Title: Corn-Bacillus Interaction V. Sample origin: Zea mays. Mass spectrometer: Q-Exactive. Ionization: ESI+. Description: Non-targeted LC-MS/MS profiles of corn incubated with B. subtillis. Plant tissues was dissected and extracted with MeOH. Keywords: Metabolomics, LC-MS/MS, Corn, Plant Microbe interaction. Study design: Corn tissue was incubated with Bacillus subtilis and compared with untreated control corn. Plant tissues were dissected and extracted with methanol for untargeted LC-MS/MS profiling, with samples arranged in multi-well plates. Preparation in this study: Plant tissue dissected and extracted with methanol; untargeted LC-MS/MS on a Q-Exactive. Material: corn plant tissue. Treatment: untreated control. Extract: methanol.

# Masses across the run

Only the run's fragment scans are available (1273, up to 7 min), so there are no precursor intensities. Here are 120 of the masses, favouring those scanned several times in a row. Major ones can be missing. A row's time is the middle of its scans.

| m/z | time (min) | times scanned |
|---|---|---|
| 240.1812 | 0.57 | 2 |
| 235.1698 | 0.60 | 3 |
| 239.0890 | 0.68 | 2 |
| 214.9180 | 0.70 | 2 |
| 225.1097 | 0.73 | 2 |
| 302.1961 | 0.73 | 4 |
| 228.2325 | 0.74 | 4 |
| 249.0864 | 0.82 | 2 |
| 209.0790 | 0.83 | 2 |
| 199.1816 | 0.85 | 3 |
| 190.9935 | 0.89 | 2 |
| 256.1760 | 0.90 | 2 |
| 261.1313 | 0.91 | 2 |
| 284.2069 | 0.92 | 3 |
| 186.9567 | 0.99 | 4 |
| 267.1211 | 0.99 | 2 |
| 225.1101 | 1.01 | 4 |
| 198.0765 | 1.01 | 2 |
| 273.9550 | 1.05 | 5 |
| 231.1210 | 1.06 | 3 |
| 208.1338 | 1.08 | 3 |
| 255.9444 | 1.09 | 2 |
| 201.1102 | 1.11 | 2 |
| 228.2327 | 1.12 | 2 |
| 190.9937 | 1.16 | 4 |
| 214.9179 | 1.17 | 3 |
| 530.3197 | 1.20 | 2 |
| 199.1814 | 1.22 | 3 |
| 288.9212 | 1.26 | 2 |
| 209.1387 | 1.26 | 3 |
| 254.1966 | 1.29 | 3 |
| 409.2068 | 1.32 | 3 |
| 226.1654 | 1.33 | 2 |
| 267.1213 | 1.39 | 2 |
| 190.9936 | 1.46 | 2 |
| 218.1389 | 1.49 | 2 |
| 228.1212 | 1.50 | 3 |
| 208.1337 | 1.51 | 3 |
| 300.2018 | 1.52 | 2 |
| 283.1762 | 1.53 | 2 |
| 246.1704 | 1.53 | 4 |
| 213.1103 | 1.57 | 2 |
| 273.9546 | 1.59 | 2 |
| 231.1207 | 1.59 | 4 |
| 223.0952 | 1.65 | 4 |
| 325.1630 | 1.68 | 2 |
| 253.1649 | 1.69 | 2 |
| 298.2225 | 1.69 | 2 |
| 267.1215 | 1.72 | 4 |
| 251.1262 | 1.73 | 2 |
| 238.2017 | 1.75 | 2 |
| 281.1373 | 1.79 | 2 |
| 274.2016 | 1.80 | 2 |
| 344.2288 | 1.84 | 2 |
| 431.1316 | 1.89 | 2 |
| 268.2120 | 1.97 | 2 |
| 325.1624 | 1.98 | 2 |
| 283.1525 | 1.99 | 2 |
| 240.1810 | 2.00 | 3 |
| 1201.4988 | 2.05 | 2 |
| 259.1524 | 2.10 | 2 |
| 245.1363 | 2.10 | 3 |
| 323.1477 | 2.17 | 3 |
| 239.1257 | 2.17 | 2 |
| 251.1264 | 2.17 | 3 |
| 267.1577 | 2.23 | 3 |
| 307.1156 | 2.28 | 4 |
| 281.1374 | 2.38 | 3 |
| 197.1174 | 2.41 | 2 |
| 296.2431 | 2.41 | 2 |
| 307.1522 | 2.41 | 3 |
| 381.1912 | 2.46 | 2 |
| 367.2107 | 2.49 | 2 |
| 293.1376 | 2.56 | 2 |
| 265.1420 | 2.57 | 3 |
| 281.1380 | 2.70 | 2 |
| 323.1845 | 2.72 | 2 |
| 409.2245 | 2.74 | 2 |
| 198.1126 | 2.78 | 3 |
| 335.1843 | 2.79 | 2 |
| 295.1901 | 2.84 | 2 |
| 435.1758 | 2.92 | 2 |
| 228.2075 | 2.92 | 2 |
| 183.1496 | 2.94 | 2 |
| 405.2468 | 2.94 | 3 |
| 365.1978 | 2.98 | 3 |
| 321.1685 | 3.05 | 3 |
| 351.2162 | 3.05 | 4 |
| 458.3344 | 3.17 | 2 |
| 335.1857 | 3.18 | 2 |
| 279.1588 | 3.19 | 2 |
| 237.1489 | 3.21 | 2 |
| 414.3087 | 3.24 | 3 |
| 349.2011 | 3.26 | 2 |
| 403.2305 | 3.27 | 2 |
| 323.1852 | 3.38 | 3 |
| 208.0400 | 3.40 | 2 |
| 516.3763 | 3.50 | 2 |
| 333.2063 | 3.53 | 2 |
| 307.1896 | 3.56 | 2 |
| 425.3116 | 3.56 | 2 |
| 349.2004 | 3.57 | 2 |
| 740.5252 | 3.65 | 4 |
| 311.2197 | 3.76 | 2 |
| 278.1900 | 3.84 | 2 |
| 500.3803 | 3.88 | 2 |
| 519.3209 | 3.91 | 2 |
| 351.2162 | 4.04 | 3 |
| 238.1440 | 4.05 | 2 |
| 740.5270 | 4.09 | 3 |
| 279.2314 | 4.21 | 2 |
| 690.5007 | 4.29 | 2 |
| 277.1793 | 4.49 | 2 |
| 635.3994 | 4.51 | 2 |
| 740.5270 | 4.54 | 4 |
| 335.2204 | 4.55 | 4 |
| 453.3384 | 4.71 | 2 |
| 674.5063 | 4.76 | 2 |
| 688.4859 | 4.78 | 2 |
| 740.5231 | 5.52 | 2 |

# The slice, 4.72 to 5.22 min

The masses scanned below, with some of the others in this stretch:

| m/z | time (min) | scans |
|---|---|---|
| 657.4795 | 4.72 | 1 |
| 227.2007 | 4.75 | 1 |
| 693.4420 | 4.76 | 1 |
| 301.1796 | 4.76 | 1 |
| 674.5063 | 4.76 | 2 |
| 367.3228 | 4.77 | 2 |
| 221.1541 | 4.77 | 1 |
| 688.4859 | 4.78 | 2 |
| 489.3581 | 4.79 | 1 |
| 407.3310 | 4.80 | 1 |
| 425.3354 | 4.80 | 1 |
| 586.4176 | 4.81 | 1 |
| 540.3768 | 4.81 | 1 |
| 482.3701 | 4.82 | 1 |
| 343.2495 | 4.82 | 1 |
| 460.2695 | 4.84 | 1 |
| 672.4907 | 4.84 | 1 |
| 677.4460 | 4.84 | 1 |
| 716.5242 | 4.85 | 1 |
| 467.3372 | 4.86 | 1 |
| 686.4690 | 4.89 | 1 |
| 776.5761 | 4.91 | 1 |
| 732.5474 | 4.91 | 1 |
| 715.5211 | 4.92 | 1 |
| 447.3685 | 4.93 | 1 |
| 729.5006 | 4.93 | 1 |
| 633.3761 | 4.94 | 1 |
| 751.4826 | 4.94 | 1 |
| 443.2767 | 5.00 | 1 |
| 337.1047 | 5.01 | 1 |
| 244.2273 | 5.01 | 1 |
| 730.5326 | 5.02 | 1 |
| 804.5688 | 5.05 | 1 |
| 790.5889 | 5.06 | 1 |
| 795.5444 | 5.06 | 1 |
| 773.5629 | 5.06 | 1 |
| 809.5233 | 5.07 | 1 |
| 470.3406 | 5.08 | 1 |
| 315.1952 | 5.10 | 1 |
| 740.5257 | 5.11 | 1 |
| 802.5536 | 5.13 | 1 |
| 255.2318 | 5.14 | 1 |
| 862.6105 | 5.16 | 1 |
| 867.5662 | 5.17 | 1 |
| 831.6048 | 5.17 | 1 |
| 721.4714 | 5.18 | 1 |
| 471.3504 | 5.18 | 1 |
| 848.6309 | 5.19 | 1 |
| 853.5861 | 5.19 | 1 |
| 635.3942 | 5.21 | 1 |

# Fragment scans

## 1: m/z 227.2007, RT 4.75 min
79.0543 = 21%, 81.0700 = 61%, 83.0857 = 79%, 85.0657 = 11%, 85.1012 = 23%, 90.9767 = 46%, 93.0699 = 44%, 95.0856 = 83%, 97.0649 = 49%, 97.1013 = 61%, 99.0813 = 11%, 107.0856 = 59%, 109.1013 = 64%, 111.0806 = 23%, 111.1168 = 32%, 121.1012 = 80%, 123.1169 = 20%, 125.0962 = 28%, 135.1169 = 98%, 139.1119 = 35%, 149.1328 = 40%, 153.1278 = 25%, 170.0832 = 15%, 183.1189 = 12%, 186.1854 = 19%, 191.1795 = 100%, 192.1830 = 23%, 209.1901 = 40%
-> C14H27O2+; most likely C14H26O2 as [M+H]+. No structure assigned.
Possible structures (probability):
  25% delta-Tetradecalactone, CCCCCCCCCC1CCCC(=O)O1 as [M+H]+
  7% gamma-Tetradecalactone, CCCCCCCCCCC1CCC(=O)O1 as [M+H]+
  6% hydroxytetradecanoate, CCCCCCCCCCCC(O)CC(=O)O as [M+H-H2O]+
  62% other
Peaks:
  m/z 79.0543 C6H7+
  m/z 81.0700 C6H9+ (loss of C8H18O2)
  m/z 83.0857 C6H11+ (loss of C8H16O2)
  m/z 85.0657 C5H9O+ (loss of C9H18O)
  m/z 85.1012 C6H13+ (loss of C8H14O2)
  m/z 93.0699 C7H9+
  m/z 95.0856 C7H11+ (loss of C7H16O2)
  m/z 97.0649 C6H9O+ (loss of C8H18O)
  m/z 97.1013 C7H13+ (loss of C7H14O2)
  m/z 99.0813 C6H11O+ (loss of C8H16O)
  m/z 107.0856 C8H11+
  m/z 109.1013 C8H13+ (loss of C6H14O2)
  m/z 111.0806 C7H11O+ (loss of C7H16O)
  m/z 111.1168 C8H15+ (loss of C6H12O2)
  m/z 121.1012 C9H13+
  m/z 123.1169 C9H15+ (loss of C5H12O2)
  m/z 125.0962 C8H13O+ (loss of C6H14O)
  m/z 139.1119 C9H15O+ (loss of C5H12O)
  m/z 149.1328 C11H17+
  m/z 153.1278 C10H17O+ (loss of C4H10O)
  m/z 191.1795 C14H23+ (loss of 2 H2O)
  m/z 209.1901 C14H25O+ (loss of H2O)

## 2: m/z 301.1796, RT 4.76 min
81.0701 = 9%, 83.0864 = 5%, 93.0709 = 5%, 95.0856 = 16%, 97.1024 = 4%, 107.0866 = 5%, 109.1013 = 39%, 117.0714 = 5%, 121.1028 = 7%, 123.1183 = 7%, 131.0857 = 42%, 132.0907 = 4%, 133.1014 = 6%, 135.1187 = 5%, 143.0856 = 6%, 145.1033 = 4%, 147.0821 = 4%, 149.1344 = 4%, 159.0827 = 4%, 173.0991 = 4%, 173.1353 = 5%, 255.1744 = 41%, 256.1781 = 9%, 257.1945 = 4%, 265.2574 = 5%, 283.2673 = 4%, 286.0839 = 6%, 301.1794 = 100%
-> C19H25O3+; most likely C19H24O3 as [M+H]+. No structure assigned.
Possible structures for C19H24O3 [M+H]+ (probability):
  49% Angustanoic acid G, CC(=O)c1ccc2c(c1)CCC1C(C)(C(=O)O)CCCC21C
  51% other
Peaks:
  m/z 81.0701 C6H9+
  m/z 83.0864 C6H11+
  m/z 93.0709 C7H9+
  m/z 95.0856 C7H11+
  m/z 97.1024 C7H13+
  m/z 107.0866 C8H11+ (loss of C11H14O3)
  m/z 109.1013 C8H13+ (loss of C11H12O3)
  m/z 131.0857 C10H11+ (loss of C9H14O3)
  m/z 133.1014 C10H13+ (loss of C9H12O3)
  m/z 143.0856 C11H11+ (loss of C8H14O3)
  m/z 255.1744 C18H23O+ (loss of CH2O2)
  m/z 301.1794 C19H25O3+ precursor

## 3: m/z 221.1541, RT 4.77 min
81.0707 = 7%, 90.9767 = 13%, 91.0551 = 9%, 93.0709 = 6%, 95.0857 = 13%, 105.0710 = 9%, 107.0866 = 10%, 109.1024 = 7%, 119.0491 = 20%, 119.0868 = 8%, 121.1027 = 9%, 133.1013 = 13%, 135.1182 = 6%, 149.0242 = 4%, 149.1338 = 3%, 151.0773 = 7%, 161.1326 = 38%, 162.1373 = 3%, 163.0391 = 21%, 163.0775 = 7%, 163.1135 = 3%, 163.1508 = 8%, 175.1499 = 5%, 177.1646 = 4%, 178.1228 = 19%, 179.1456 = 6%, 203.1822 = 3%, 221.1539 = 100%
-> The ion is C14H21O2+.
Peaks:
  m/z 81.0707 C6H9+ (loss of C8H12O2)
  m/z 91.0551 C7H7+ (loss of C7H14O2)
  m/z 93.0709 C7H9+ (loss of C7H12O2)
  m/z 95.0857 C7H11+ (loss of C7H10O2)
  m/z 105.0710 C8H9+ (loss of C6H12O2)
  m/z 107.0866 C8H11+ (loss of C6H10O2)
  m/z 109.1024 C8H13+ (loss of C6H8O2)
  m/z 119.0491 C8H7O+ (loss of C6H14O)
  m/z 119.0868 C9H11+ (loss of C5H10O2)
  m/z 133.1013 C10H13+ (loss of C4H8O2)
  m/z 135.1182 C10H15+ (loss of C4H6O2)
  m/z 149.1338 C11H17+ (loss of C3H4O2)
  m/z 161.1326 C12H17+ (loss of C2H4O2)
  m/z 177.1646 C13H21+ (loss of CO2)
  m/z 221.1539 C14H21O2+ precursor

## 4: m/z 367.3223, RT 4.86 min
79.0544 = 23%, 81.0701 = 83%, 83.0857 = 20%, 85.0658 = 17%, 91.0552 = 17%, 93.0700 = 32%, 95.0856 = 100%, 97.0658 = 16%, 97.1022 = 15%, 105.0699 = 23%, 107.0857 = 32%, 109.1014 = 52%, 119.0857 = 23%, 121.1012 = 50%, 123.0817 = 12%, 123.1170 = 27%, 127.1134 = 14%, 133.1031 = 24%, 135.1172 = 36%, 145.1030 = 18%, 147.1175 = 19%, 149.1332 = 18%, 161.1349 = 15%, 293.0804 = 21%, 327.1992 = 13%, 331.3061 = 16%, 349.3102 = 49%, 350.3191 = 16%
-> Level 3: related to FA 20:2, with +C3H6O (+58.0419 Da). Ion C23H43O3+, neutral C23H42O3. The scaffold is a hypothesis.
Peaks:
  m/z 79.0544 C6H7+
  m/z 81.0701 C6H9+
  m/z 83.0857 C6H11+
  m/z 85.0658 C5H9O+
  m/z 91.0552 C7H7+
  m/z 93.0700 C7H9+
  m/z 95.0856 C7H11+
  m/z 97.0658 C6H9O+
  m/z 97.1022 C7H13+
  m/z 105.0699 C8H9+
  m/z 107.0857 C8H11+
  m/z 109.1014 C8H13+
  m/z 119.0857 C9H11+
  m/z 121.1012 C9H13+
  m/z 123.0817 C8H11O+
  m/z 123.1170 C9H15+
  m/z 135.1172 C10H15+
  m/z 147.1175 C11H15+
  m/z 149.1332 C11H17+
  m/z 349.3102 C23H41O2+ (loss of H2O)

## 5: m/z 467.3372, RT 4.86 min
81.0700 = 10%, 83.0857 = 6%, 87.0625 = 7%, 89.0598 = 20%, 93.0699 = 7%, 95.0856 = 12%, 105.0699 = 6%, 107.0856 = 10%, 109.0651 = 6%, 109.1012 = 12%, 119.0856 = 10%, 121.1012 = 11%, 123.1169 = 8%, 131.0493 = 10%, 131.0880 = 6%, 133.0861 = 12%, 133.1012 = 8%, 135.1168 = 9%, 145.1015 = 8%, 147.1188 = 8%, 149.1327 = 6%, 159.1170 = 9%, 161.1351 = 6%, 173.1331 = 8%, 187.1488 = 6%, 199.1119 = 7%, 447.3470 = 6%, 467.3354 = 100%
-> Best ion formula, uncertain: C27H47O6+.
Peaks:
  m/z 81.0700 C6H9+
  m/z 83.0857 C6H11+
  m/z 93.0699 C7H9+
  m/z 95.0856 C7H11+
  m/z 105.0699 C8H9+
  m/z 107.0856 C8H11+
  m/z 109.0651 C7H9O+
  m/z 109.1012 C8H13+
  m/z 119.0856 C9H11+
  m/z 121.1012 C9H13+
  m/z 123.1169 C9H15+
  m/z 131.0493 C9H7O+
  m/z 133.1012 C10H13+
  m/z 135.1168 C10H15+
  m/z 145.1015 C11H13+
  m/z 149.1327 C11H17+
  m/z 159.1170 C12H15+
  m/z 173.1331 C13H17+
  m/z 187.1488 C14H19+
  m/z 199.1119 C14H15O+
  m/z 467.3354 C27H47O6+ precursor

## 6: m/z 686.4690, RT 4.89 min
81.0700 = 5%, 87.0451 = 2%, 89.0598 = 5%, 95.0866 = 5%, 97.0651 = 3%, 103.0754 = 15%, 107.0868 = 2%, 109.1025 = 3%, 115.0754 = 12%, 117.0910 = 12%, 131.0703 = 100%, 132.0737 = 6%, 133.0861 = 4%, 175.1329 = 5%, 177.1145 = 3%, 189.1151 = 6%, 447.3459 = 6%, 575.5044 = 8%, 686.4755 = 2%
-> Low-mass fragments fit 89.0598 C4H9O2+, 81.0700 C6H9+. Formula: undetermined. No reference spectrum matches.

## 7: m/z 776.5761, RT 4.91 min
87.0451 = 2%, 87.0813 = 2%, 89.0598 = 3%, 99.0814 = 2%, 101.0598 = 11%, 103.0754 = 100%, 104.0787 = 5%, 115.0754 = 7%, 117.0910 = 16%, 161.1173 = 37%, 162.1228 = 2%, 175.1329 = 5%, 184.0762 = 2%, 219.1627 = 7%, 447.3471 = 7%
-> C38H82NO14+; most likely C38H78O14 as [M+NH4]+. No structure assigned.
Possible structures for C38H78O14 [M+NH4]+ (probability):
  6% CC(O)COC(C)COC(C)COC(C)COC(C)COC(C)COC(C)COC(C)COC(C)COC(C)COC(C)COC(C)COCCO (in silico)
  6% CCOCC(O)COC(C)COC(C)COC(C)COC(C)COC(C)COC(C)COC(C)COC(C)COC(C)COC(C)COC(C)CO
  5% CC(CO)OCC(C)OCC(C)OCC(C)OCC(C)OCC(C)OCC(C)OCC(C)OCC(C)OCC(C)OCC(C)OCC(C)OCCO (in silico)
  83% other
Peaks:
  m/z 101.0598 C5H9O2+
  m/z 103.0754 C5H11O2+
  m/z 115.0754 C6H11O2+
  m/z 117.0910 C6H13O2+
  m/z 161.1173 C8H17O3+
  m/z 175.1329 C9H19O3+

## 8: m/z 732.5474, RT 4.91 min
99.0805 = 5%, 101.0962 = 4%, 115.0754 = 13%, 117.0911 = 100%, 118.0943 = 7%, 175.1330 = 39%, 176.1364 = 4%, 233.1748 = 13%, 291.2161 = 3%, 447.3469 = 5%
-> Tentatively PPG (12), CC(O)COC(C)COC(C)COC(C)COC(C)COC(C)COC(C)COC(C)COC(C)COC(C)COC(C)COC(C)CO (C36H74O13, [M+NH4]+).
Possible structures for C36H74O13 [M+NH4]+ (probability):
  68% PPG (12), CC(O)COC(C)COC(C)COC(C)COC(C)COC(C)COC(C)COC(C)COC(C)COC(C)COC(C)COC(C)CO
  5% OCCCOCCCOCCCOCCCOCCCOCCCOCCCOCCCOCCCOCCCOCCCOCCCO
  27% other
Peaks:
  m/z 99.0805 C6H11O+
  m/z 101.0962 C6H13O+
  m/z 115.0754 C6H11O2+
  m/z 117.0911 C6H13O2+
  m/z 175.1330 C9H19O3+
  m/z 233.1748 C12H25O4+

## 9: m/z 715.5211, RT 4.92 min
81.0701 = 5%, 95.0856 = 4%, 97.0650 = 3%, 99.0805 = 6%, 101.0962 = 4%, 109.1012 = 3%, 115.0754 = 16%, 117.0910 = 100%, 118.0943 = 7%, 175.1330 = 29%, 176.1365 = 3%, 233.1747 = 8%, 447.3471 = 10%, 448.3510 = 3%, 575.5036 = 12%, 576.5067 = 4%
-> Appears at about the same time as scan 8, and the two masses fit one molecule, C36H74O13, as [M+NH4]+ there and [M+H]+ here. Tentatively PPG (12), CC(O)COC(C)COC(C)COC(C)COC(C)COC(C)COC(C)COC(C)COC(C)COC(C)COC(C)COC(C)CO (C36H74O13, [M+H]+).
Possible structures for C36H74O13 [M+H]+ (probability):
  68% PPG (12), CC(O)COC(C)COC(C)COC(C)COC(C)COC(C)COC(C)COC(C)COC(C)COC(C)COC(C)COC(C)CO
  32% other
Peaks:
  m/z 81.0701 C6H9+
  m/z 95.0856 C7H11+
  m/z 99.0805 C6H11O+
  m/z 101.0962 C6H13O+
  m/z 115.0754 C6H11O2+
  m/z 117.0910 C6H13O2+
  m/z 175.1330 C9H19O3+
  m/z 233.1747 C12H25O4+

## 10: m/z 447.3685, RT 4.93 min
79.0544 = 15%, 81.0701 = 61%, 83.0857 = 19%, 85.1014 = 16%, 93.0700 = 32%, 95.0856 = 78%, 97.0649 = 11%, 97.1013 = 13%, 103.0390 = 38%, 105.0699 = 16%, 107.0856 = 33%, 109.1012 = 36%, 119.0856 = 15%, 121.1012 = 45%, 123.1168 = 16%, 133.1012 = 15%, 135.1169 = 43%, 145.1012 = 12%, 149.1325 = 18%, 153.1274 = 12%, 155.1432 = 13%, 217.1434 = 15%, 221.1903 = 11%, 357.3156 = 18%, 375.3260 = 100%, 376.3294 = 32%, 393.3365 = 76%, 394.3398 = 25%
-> C25H51O6+; most likely C25H50O6 as [M+H]+. No structure assigned.
Peaks:
  m/z 79.0544 C6H7+
  m/z 81.0701 C6H9+
  m/z 83.0857 C6H11+
  m/z 85.1014 C6H13+
  m/z 93.0700 C7H9+
  m/z 95.0856 C7H11+
  m/z 97.0649 C6H9O+
  m/z 97.1013 C7H13+
  m/z 103.0390 C4H7O3+
  m/z 105.0699 C8H9+
  m/z 107.0856 C8H11+
  m/z 109.1012 C8H13+
  m/z 119.0856 C9H11+
  m/z 121.1012 C9H13+
  m/z 123.1168 C9H15+
  m/z 133.1012 C10H13+
  m/z 135.1169 C10H15+
  m/z 145.1012 C11H13+
  m/z 149.1325 C11H17+
  m/z 153.1274 C10H17O+
  m/z 155.1432 C10H19O+
  m/z 217.1434 C11H21O4+
  m/z 221.1903 C15H25O+
  m/z 357.3156 C25H41O+
  m/z 375.3260 C25H43O2+
  m/z 393.3365 C25H45O3+ (loss of 3 H2O)

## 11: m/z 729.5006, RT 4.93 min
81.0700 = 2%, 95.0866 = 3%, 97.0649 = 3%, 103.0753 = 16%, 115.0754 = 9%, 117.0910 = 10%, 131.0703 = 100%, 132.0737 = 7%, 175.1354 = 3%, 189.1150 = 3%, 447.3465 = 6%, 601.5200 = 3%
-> C36H73O14+; most likely C36H72O14 as [M+H]+. No structure assigned. A better scan would help confirm this.
Possible structures for C36H72O14 [M+H]+ (probability):
  7% CC(O)COC(C)COC(C)COC(C)COC(C)COC(C)COC(C)COC(C)COC(C)COC(C)COC(C)COCCC(=O)O
  5% CC(O)COC(C)COC(C)COC(C)COC(C)COC(C)COC(C)COC(C)COC(C)COC(C)COC(C)COC(C)C(=O)O (in silico)
  88% other
Peaks:
  m/z 103.0753 C5H11O2+
  m/z 115.0754 C6H11O2+
  m/z 117.0910 C6H13O2+
  m/z 131.0703 C6H11O3+

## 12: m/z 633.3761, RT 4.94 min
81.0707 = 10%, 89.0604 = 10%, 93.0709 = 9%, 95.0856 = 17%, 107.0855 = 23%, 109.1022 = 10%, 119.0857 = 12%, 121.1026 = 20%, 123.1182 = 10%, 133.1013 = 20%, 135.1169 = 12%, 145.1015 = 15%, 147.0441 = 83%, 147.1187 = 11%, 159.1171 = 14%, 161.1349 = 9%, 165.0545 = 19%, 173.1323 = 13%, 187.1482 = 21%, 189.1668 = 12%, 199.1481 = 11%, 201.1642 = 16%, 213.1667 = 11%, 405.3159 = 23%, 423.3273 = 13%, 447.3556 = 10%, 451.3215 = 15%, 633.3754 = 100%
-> C39H53O7+; most likely C39H52O7 as [M+H]+. No structure assigned. A better scan would help confirm this.
Peaks:
  m/z 81.0707 C6H9+
  m/z 93.0709 C7H9+
  m/z 95.0856 C7H11+
  m/z 107.0855 C8H11+
  m/z 109.1022 C8H13+
  m/z 119.0857 C9H11+
  m/z 123.1182 C9H15+
  m/z 133.1013 C10H13+
  m/z 135.1169 C10H15+
  m/z 145.1015 C11H13+
  m/z 147.0441 C9H7O2+
  m/z 159.1171 C12H15+
  m/z 165.0545 C9H9O3+
  m/z 173.1323 C13H17+
  m/z 187.1482 C14H19+
  m/z 199.1481 C15H19+
  m/z 201.1642 C15H21+
  m/z 405.3159 C29H41O+
  m/z 423.3273 C29H43O2+
  m/z 451.3215 C30H43O3+ (loss of C9H10O4)
  m/z 633.3754 C39H53O7+ precursor

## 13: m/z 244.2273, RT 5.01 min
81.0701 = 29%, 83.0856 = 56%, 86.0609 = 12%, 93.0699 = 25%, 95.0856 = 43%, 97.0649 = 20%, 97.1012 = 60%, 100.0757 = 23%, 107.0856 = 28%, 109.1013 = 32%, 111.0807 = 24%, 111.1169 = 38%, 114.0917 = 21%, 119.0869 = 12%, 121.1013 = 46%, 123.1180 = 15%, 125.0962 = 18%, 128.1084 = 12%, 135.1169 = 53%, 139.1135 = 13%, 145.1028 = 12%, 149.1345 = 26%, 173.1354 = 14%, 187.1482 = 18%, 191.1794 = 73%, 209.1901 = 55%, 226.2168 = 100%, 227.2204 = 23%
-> The ion is C14H30NO2+.
Peaks:
  m/z 81.0701 C6H9+
  m/z 83.0856 C6H11+ (loss of C8H19NO2)
  m/z 86.0609 C4H8NO+ (loss of C10H22O)
  m/z 93.0699 C7H9+
  m/z 95.0856 C7H11+
  m/z 97.0649 C6H9O+
  m/z 97.1012 C7H13+ (loss of C7H17NO2)
  m/z 100.0757 C5H10NO+ (loss of C9H20O)
  m/z 107.0856 C8H11+
  m/z 109.1013 C8H13+
  m/z 111.0807 C7H11O+
  m/z 111.1169 C8H15+ (loss of C6H15NO2)
  m/z 114.0917 C6H12NO+ (loss of C8H18O)
  m/z 119.0869 C9H11+
  m/z 121.1013 C9H13+
  m/z 123.1180 C9H15+
  m/z 125.0962 C8H13O+
  m/z 191.1794 C14H23+ (loss of 2 H2O + NH3)
  m/z 209.1901 C14H25O+ (loss of H2O + NH3)
  m/z 226.2168 C14H28NO+ (loss of H2O)

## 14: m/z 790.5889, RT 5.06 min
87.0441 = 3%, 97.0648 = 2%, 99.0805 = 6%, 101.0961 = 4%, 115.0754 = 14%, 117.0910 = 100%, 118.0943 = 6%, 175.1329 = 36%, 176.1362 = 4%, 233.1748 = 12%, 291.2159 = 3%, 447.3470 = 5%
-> [M+NH4]+ of C39H80O14, probably CC(O)COC(C)COC(C)COC(C)COC(C)COC(C)COC(C)COC(C)COC(C)COC(C)COC(C)COC(C)COC(C)CO. Likely class: Organooxygen compounds.
Possible structures for C39H80O14 [M+NH4]+ (probability):
  76% CC(O)COC(C)COC(C)COC(C)COC(C)COC(C)COC(C)COC(C)COC(C)COC(C)COC(C)COC(C)COC(C)CO
  24% other
Peaks:
  m/z 99.0805 C6H11O+
  m/z 101.0961 C6H13O+
  m/z 115.0754 C6H11O2+
  m/z 117.0910 C6H13O2+
  m/z 175.1329 C9H19O3+
  m/z 233.1748 C12H25O4+

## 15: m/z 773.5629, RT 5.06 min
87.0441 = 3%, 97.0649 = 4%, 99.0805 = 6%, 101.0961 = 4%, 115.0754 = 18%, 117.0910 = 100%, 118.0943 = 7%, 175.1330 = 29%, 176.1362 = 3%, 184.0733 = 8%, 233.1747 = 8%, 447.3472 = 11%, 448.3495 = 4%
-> Comes out with scan 14, and the two masses fit one molecule, C39H80O14, as [M+NH4]+ there and [M+H]+ here. Tentatively CC(O)COC(C)COC(C)COC(C)COC(C)COC(C)COC(C)COC(C)COC(C)COC(C)COC(C)COC(C)COC(C)CO (C39H80O14, [M+H]+).
Possible structures for C39H80O14 [M+H]+ (probability):
  65% CC(O)COC(C)COC(C)COC(C)COC(C)COC(C)COC(C)COC(C)COC(C)COC(C)COC(C)COC(C)COC(C)CO
  35% other
Peaks:
  m/z 99.0805 C6H11O+
  m/z 101.0961 C6H13O+
  m/z 115.0754 C6H11O2+
  m/z 117.0910 C6H13O2+
  m/z 175.1330 C9H19O3+
  m/z 233.1747 C12H25O4+

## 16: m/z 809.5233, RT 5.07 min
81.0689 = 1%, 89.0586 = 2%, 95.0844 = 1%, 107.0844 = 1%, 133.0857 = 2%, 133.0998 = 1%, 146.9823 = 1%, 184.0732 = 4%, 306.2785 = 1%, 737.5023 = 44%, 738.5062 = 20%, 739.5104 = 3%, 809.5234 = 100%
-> C39H78NaO15+; most likely C39H78O15 as [M+Na]+. No structure assigned. Another ion of the same compound would help confirm this.
Peaks:
  m/z 89.0586 C4H9O2+
  m/z 809.5234 C39H78NaO15+ precursor

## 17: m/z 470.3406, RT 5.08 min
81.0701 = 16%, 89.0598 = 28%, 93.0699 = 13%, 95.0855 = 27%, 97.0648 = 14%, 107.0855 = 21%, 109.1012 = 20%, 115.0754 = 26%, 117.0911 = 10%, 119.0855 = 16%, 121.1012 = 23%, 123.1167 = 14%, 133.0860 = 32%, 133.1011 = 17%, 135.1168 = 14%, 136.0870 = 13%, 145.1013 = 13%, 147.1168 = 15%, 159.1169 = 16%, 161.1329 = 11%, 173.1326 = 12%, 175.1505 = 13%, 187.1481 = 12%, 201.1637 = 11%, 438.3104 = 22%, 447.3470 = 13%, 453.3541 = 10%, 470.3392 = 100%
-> Low-mass fragments fit 173.1326 C13H17+, 161.1329 C12H17+, 159.1169 C12H15+, 147.1168 C11H15+, 145.1013 C11H13+, 135.1168 C10H15+, 133.1011 C10H13+, 123.1167 C9H15+, 121.1012 C9H13+, 119.0855 C9H11+, 109.1012 C8H13+, 107.0855 C8H11+, 95.0855 C7H11+, 93.0699 C7H9+, 89.0598 C4H9O2+, 81.0701 C6H9+. Formula: undetermined. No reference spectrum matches.

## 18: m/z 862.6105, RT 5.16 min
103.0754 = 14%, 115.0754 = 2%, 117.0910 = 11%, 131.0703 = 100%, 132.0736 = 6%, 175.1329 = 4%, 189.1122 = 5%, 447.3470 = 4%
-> Best ion formula, uncertain: C42H88NO16+.
Possible structures for C42H84O16 [M+NH4]+ (probability):
  8% CC(O)COC(C)COC(C)COC(C)COC(C)COC(C)COC(C)COC(C)COC(C)COC(C)COC(C)COC(C)COC(C)COC(C)C(=O)O (in silico)
  5% CC(O)COC(C)COC(C)COC(C)COC(C)COC(C)COC(C)COC(C)COC(C)COC(C)COC(C)COC(C)COC(C)COCCC(=O)O
  87% other
Peaks:
  m/z 103.0754 C5H11O2+
  m/z 117.0910 C6H13O2+
  m/z 131.0703 C6H11O3+
  m/z 189.1122 C9H17O4+
  m/z 447.3470 C28H47O4+

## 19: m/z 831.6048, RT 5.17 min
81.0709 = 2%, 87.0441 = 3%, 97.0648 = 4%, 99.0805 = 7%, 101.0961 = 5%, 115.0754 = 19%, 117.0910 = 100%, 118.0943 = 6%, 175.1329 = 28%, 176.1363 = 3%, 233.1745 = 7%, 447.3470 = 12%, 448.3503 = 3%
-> [M+H]+ of C42H86O15, probably CC(O)COC(C)COC(C)COC(C)COC(C)COC(C)COC(C)COC(C)COC(C)COC(C)COC(C)COC(C)COC(C)COC(C)CO.
Possible structures for C42H86O15 [M+H]+ (probability):
  73% CC(O)COC(C)COC(C)COC(C)COC(C)COC(C)COC(C)COC(C)COC(C)COC(C)COC(C)COC(C)COC(C)COC(C)CO
  3% OCCCOCCCOCCCOCCCOCCCOCCCOCCCOCCCOCCCOCCCOCCCOCCCOCCCOCCCO
  24% other
Peaks:
  m/z 97.0648 C6H9O+
  m/z 99.0805 C6H11O+
  m/z 101.0961 C6H13O+
  m/z 115.0754 C6H11O2+
  m/z 117.0910 C6H13O2+
  m/z 175.1329 C9H19O3+
  m/z 233.1745 C12H25O4+
  m/z 447.3470 C28H47O4+

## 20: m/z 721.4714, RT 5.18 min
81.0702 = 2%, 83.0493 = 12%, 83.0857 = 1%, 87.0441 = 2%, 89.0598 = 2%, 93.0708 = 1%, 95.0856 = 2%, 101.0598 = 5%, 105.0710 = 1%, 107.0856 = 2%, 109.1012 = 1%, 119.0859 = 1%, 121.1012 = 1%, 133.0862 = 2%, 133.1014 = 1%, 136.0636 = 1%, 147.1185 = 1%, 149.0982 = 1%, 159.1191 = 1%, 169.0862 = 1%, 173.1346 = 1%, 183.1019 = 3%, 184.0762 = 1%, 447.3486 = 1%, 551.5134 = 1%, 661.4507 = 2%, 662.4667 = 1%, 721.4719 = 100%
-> Precursor loses C2H4O2 to 661.4507. Low-mass fragments fit 133.1014 C10H13+, 121.1012 C9H13+, 119.0859 C9H11+, 109.1012 C8H13+, 107.0856 C8H11+, 105.0710 C8H9+, 95.0856 C7H11+, 93.0708 C7H9+, 89.0598 C4H9O2+, 87.0441 C4H7O2+, 83.0857 C6H11+, 81.0702 C6H9+. Formula: undetermined. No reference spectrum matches.

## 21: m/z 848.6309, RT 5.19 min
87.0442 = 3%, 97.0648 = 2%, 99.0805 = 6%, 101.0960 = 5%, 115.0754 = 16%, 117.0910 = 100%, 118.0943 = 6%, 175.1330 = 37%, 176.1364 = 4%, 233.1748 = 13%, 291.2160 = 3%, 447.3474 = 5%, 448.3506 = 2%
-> Comes out with scan 19, and together they fit one molecule, C42H86O15, as [M+H]+ there and [M+NH4]+ here. [M+NH4]+ of C42H86O15, probably CC(O)COC(C)COC(C)COC(C)COC(C)COC(C)COC(C)COC(C)COC(C)COC(C)COC(C)COC(C)COC(C)COC(C)CO. Likely class: Organooxygen compounds.
Possible structures for C42H86O15 [M+NH4]+ (probability):
  78% CC(O)COC(C)COC(C)COC(C)COC(C)COC(C)COC(C)COC(C)COC(C)COC(C)COC(C)COC(C)COC(C)COC(C)CO
  22% other
Peaks:
  m/z 99.0805 C6H11O+
  m/z 101.0960 C6H13O+
  m/z 115.0754 C6H11O2+
  m/z 117.0910 C6H13O2+
  m/z 175.1330 C9H19O3+
  m/z 233.1748 C12H25O4+
  m/z 447.3474 C28H47O4+

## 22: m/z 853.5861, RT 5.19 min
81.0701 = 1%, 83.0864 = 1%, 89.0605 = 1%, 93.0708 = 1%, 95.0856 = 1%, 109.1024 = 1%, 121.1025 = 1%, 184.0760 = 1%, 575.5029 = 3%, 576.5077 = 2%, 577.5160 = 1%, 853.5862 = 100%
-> Comes out with scan 19, and together they fit one molecule, C42H86O15, as [M+H]+ there and [M+Na]+ here. That would make the ion C42H86NaO15+.
Peaks:
  m/z 81.0701 C6H9+
  m/z 83.0864 C6H11+
  m/z 89.0605 C4H9O2+
  m/z 93.0708 C7H9+
  m/z 95.0856 C7H11+
  m/z 109.1024 C8H13+
  m/z 121.1025 C9H13+
  m/z 577.5160 C35H70NaO4+
  m/z 853.5862 C42H86NaO15+ precursor

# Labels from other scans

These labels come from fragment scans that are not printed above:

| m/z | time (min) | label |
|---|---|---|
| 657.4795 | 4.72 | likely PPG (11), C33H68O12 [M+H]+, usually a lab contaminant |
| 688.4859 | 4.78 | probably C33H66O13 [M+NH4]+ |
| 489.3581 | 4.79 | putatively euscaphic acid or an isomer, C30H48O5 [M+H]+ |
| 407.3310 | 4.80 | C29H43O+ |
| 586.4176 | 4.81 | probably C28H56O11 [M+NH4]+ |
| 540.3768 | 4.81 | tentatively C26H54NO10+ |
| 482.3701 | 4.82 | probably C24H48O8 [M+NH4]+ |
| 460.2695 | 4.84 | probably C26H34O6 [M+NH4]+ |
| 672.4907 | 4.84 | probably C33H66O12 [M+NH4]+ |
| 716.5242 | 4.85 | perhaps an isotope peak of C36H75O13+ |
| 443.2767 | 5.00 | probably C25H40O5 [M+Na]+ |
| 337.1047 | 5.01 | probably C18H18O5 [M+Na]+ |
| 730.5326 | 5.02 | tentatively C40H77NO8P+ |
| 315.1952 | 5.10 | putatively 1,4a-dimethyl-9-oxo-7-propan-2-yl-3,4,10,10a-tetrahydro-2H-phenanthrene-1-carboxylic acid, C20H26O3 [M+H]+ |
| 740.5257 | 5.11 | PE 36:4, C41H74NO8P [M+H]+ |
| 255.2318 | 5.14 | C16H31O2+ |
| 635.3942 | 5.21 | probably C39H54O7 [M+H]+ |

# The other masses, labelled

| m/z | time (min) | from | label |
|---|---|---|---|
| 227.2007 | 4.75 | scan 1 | probably C14H26O2 [M+H]+ |
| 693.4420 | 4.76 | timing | probably [M+Na]+ of the molecule that gives 688.4859 (C33H66O13) |
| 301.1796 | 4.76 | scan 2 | probably C19H24O3 [M+H]+ |
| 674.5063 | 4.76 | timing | probably [M+NH4]+ of the molecule that gives 657.4795 (likely PPG (11)), usually a lab contaminant |
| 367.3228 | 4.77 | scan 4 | C23H43O3+ |
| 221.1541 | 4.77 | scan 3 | C14H21O2+ |
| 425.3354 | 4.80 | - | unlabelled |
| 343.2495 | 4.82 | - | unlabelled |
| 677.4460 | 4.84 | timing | probably [M+Na]+ of the molecule that gives 672.4907 (C33H66O12) |
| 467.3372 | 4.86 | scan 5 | tentatively C27H47O6+ |
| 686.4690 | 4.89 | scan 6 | unlabelled |
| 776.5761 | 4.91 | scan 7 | probably C38H78O14 [M+NH4]+ |
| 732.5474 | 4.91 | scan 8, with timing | probably [M+NH4]+ of the molecule that gives 715.5211 (tentatively PPG (12)), usually a lab contaminant |
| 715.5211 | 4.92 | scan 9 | tentatively PPG (12), C36H74O13 [M+H]+, usually a lab contaminant |
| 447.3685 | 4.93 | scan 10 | probably C25H50O6 [M+H]+ |
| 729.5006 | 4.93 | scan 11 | probably C36H72O14 [M+H]+ |
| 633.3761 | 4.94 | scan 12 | probably C39H52O7 [M+H]+ |
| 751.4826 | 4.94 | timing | probably [M+Na]+ of the molecule that gives 729.5006 (C36H72O14) |
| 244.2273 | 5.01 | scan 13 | C14H30NO2+ |
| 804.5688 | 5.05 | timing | probably [M+NH4]+ of the molecule that gives 809.5233 (C39H78O15) |
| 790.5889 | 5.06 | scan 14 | likely CC(O)COC(C)COC(C)COC(C)COC(C)COC(C)COC(C)COC(C)COC(C)COC(C)COC(C)COC(C)COC(C)CO, C39H80O14 [M+NH4]+, usually a lab contaminant |
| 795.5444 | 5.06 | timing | probably [M+Na]+ of the molecule that gives 790.5889 (C39H80O14), usually a lab contaminant |
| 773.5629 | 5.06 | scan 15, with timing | probably [M+H]+ of the molecule that gives 790.5889 (C39H80O14), usually a lab contaminant |
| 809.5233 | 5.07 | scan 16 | probably C39H78O15 [M+Na]+ |
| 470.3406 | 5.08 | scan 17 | unlabelled |
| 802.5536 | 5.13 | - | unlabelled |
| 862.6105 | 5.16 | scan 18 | tentatively C42H88NO16+ |
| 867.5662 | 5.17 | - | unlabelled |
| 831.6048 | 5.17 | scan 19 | likely CC(O)COC(C)COC(C)COC(C)COC(C)COC(C)COC(C)COC(C)COC(C)COC(C)COC(C)COC(C)COC(C)COC(C)CO, C42H86O15 [M+H]+, usually a lab contaminant |
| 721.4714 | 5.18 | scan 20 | unlabelled |
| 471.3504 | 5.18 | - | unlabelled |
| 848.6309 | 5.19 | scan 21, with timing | probably [M+NH4]+ of the molecule that gives 831.6048 (C42H86O15), usually a lab contaminant |
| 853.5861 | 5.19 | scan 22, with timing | probably [M+Na]+ of the molecule that gives 831.6048 (C42H86O15), usually a lab contaminant |

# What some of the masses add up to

- At 4.72 min, 2 masses probably come from one molecule, likely PPG (11) (C33H68O12), usually a lab contaminant: 657.4795 [M+H]+ and 674.5063 [M+NH4]+.
- At 4.78 min, 2 masses probably come from one molecule, C33H66O13: 688.4859 [M+NH4]+ and 693.4420 [M+Na]+.
- At 4.84 min, 2 masses probably come from one molecule, C33H66O12: 672.4907 [M+NH4]+ and 677.4460 [M+Na]+.
- At 4.92 min, 2 masses probably come from one molecule, tentatively PPG (12) (C36H74O13), usually a lab contaminant: 715.5211 [M+H]+ and 732.5474 [M+NH4]+.
- At 4.93 min, 2 masses probably come from one molecule, C36H72O14: 729.5006 [M+H]+ and 751.4826 [M+Na]+.
- At 5.06 min, 3 masses probably come from one molecule, likely CC(O)COC(C)COC(C)COC(C)COC(C)COC(C)COC(C)COC(C)COC(C)COC(C)COC(C)COC(C)COC(C)CO (C39H80O14), usually a lab contaminant: 790.5889 [M+NH4]+, 773.5629 [M+H]+ and 795.5444 [M+Na]+.
- At 5.07 min, 2 masses probably come from one molecule, C39H78O15: 809.5233 [M+Na]+ and 804.5688 [M+NH4]+.
- At 5.17 min, 3 masses probably come from one molecule, likely CC(O)COC(C)COC(C)COC(C)COC(C)COC(C)COC(C)COC(C)COC(C)COC(C)COC(C)COC(C)COC(C)COC(C)CO (C42H86O15), usually a lab contaminant: 831.6048 [M+H]+, 853.5861 [M+Na]+ and 848.6309 [M+NH4]+.